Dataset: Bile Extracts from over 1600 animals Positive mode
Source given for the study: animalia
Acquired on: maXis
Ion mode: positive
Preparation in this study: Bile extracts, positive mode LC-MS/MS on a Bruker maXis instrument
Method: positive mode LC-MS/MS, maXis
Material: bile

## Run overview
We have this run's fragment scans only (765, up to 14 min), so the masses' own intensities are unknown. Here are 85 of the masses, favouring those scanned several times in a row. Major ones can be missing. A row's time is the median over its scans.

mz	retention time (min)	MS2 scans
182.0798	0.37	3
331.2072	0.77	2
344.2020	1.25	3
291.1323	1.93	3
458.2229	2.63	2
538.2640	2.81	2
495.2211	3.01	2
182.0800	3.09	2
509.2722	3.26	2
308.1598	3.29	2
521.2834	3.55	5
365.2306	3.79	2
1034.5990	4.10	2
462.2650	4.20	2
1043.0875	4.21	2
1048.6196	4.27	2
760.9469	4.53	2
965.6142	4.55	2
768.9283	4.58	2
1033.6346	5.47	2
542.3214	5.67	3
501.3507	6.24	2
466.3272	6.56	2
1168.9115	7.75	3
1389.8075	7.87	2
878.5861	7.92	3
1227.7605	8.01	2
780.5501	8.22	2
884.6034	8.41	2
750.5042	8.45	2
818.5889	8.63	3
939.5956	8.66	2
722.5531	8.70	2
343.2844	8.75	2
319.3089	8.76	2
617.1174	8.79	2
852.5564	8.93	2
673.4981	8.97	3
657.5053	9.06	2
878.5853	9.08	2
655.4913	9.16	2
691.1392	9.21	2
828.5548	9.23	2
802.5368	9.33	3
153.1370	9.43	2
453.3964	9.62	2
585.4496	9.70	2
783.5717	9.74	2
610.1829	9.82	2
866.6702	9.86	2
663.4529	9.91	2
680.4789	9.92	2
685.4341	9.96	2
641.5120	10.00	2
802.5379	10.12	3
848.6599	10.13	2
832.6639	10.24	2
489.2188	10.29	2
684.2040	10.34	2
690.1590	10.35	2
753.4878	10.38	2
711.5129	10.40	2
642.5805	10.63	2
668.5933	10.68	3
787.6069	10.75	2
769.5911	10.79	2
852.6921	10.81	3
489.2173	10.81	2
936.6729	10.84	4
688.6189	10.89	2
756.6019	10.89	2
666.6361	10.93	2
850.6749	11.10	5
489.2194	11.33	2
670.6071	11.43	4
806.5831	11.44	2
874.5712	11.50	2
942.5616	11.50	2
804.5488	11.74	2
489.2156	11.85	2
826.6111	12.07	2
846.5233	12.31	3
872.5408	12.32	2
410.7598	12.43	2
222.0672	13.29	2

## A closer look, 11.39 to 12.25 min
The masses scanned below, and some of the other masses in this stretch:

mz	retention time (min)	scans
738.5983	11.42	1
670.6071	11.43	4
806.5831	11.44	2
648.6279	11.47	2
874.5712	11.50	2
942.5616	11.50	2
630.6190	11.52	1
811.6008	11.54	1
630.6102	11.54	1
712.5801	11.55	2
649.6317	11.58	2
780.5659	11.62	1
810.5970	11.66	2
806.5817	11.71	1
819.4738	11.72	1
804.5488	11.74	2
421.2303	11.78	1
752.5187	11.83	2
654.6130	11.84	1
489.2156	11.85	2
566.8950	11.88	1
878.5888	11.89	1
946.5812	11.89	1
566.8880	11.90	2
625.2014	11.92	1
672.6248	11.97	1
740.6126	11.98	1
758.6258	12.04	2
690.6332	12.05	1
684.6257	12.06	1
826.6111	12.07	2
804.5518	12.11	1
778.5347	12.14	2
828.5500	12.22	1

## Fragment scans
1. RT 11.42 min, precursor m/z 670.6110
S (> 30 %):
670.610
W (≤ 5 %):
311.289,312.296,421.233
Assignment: Likely inorganic or metal-containing ion. This scan alone may not settle the call. Confidence 0.78.

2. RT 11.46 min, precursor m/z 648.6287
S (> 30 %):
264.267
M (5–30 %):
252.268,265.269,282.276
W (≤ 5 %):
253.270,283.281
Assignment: [M+H]+ of Cer 18:1;O2/24:1, C42H81NO3 (rule-based lipid annotation).
Assigned peaks: 252.268 C17H34N+; 264.267 C18H34N+; 282.276 C18H36NO+

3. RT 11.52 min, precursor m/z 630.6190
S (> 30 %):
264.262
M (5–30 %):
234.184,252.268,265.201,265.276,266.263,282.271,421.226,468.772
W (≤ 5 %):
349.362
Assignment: Ion formula probably C42H80NO2+. This ion alone may not settle the call. Much of the strong signal is not assigned to this ion.

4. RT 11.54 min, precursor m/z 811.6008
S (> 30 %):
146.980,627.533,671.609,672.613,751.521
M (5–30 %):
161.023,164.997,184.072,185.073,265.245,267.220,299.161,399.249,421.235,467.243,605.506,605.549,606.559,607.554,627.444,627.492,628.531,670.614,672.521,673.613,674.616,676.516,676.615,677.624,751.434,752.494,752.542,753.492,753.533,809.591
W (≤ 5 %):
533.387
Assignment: Ion formula probably C46H85NO8P+. The selected precursor is its M+1 isotope peak. Confidence 0.80.

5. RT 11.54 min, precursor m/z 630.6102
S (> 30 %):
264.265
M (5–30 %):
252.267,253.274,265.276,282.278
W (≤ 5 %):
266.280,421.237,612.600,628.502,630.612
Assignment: A weak lead: Cer 42:2;O2, C42H81NO3, [M+H-H2O]+. Confidence 0.67.
Assigned peaks: 252.267 C17H34N+; 264.265 C18H34N+; 282.278 C18H36NO+; 630.612 C42H80NO2+ precursor

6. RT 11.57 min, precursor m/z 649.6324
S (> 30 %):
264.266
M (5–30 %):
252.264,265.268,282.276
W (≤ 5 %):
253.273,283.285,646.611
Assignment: A weak lead: Cer 42:2;O2, C42H81NO3, [M+H]+. The selected precursor is its M+1 isotope peak. Confidence 0.55.

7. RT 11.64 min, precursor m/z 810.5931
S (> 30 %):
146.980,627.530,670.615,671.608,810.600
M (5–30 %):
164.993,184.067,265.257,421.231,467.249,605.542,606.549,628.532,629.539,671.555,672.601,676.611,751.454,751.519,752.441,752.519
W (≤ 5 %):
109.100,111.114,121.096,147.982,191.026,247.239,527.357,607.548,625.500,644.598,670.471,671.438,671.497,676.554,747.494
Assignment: Ion formula probably C46H85NO8P+.

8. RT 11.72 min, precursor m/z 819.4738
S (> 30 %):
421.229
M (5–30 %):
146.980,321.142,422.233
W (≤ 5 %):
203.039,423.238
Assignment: Composition C36H78NaO14P2+; not identified further. Confidence 0.99.

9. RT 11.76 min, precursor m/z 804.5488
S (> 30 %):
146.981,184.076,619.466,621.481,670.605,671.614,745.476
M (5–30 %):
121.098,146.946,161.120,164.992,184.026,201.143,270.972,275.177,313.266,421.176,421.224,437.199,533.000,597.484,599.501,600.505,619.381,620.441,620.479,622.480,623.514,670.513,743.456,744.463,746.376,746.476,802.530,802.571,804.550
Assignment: Ion formula probably C46H79NO8P+. Confidence 0.76.
Assigned peaks: 146.946 C3O5P+; 164.992 C4H6O5P+; 184.076 C12H10NO+; 599.501 C39H67O4+; 620.441 C36H63NO5P+; 745.476 C43H70O8P+ (loss of C3H9N); 746.476 C42H69NO8P+ (loss of C4H10); 804.550 C46H79NO8P+ precursor

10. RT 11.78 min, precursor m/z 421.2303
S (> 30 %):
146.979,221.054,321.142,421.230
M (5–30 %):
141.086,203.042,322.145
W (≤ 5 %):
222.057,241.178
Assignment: Composition C18H39NaO7P+; not identified further. Confidence 1.00. Likely class: Organic phosphoric acids and derivatives.
Assigned peaks: 146.979 C2H5NaO4P+; 203.042 C6H13NaO4P+; 321.142 C12H27NaO6P+; 421.230 C18H39NaO7P+ precursor

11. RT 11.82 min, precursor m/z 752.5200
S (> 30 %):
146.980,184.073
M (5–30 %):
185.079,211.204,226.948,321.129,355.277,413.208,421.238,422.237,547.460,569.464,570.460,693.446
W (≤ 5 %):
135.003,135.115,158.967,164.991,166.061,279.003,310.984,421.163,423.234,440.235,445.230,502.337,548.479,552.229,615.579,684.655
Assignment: Ion C42H75NO8P+, likely [M+H]+ of C42H74NO8P; structure open. Confidence 0.76.
Assigned peaks: 211.204 C14H27O+; 693.446 C39H66O8P+ (loss of C3H9N)

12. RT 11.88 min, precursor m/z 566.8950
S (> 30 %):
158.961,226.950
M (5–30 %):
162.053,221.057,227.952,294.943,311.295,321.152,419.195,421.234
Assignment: Likely inorganic or metal-containing ion. Confidence 0.80.

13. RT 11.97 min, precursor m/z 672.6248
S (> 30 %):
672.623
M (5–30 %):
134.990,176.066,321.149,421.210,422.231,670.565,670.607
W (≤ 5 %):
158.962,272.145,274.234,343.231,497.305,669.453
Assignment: Ion formula probably C42H83NNaO3+. This ion alone may not settle the call.

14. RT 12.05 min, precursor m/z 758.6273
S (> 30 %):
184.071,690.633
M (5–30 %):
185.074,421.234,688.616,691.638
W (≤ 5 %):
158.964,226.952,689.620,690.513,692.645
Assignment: A weak lead: SM 38:2;O2, C43H85N2O6P, [M+H]+. The selected precursor is its M+1 isotope peak. Confidence 0.62.

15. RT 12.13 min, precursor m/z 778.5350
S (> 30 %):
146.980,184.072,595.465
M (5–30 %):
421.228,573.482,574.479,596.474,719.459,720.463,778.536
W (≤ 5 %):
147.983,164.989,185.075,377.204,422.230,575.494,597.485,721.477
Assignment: Ion C44H77NO8P+, likely [M+H]+ of C44H76NO8P; structure open. Confidence 0.96.
Assigned peaks: 184.072 C5H15NO4P+; 573.482 C37H65O4+; 574.479 C36H64NO4+; 719.459 C41H68O8P+ (loss of C3H9N); 778.536 C44H77NO8P+ precursor

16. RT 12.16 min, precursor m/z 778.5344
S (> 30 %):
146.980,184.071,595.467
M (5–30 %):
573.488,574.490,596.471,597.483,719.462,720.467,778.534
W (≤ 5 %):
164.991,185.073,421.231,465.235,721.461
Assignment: Lipid PC 36:6 (C44H76NO8P, [M+H]+); chains and positions are not fixed. Confidence 0.97.
Assigned peaks: 184.071 C5H15NO4P+; 465.235 C25H38O6P+; 573.488 C37H65O4+; 719.462 C41H68O8P+ (loss of C3H9N)

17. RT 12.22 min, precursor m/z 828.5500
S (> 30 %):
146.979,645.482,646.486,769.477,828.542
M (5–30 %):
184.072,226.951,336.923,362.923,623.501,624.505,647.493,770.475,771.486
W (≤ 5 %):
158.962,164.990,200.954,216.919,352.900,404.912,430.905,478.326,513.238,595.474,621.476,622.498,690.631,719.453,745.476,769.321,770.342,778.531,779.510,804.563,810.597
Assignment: Composition C46H80NNaO8P+; not identified further. Confidence 0.98.
Assigned peaks: 769.477 C43H71NaO8P+ (loss of C3H9N); 770.475 C42H70NNaO8P+ (loss of C4H10); 771.486 C43H73NaO8P+ (loss of C3H7N); 828.542 C46H80NNaO8P+ precursor

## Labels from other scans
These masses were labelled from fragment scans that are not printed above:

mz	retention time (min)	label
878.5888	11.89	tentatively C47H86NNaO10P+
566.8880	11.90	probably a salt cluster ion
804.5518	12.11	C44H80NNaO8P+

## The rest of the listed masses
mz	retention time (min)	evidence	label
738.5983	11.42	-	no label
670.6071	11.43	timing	probably [M+Na]+ of the molecule that gives 648.6279 (Cer 18:1;O2/24:1)
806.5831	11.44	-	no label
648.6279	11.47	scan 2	Cer 18:1;O2/24:1, C42H81NO3 [M+H]+
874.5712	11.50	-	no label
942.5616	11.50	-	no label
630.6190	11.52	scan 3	tentatively C42H80NO2+ (the spectrum may be mixed)
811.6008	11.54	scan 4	perhaps an isotope peak of C46H85NO8P+
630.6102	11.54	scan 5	tentatively Cer 42:2;O2, C42H81NO3 [M+H-H2O]+
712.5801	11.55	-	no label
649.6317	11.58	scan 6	perhaps an isotope peak of C42H82NO3+
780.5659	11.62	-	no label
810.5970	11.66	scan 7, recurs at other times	tentatively C46H85NO8P+ (perhaps background, or a peak's tail)
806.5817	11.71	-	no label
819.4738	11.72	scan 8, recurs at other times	C36H78NaO14P2+ (perhaps background, or a peak's tail)
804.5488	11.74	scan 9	tentatively C46H79NO8P+
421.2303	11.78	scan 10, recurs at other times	C18H39NaO7P+ (perhaps background, or a peak's tail)
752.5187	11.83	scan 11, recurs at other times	probably C42H74NO8P [M+H]+ (perhaps background, or a peak's tail)
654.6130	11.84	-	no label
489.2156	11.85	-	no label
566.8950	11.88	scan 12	probably an inorganic or metal-containing ion
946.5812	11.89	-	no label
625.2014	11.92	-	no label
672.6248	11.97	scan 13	tentatively C42H83NNaO3+
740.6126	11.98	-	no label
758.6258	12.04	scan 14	perhaps an isotope peak of C43H86N2O6P+
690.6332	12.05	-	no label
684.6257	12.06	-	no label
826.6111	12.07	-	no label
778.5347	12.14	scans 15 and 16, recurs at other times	PC 36:6, C44H76NO8P [M+H]+ (perhaps background, or a peak's tail)
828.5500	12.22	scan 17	C46H80NNaO8P+

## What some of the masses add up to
- At 11.47 min, 2 masses probably come from one molecule, Cer 18:1;O2/24:1 (C42H81NO3): 648.6279 [M+H]+ and 670.6071 [M+Na]+.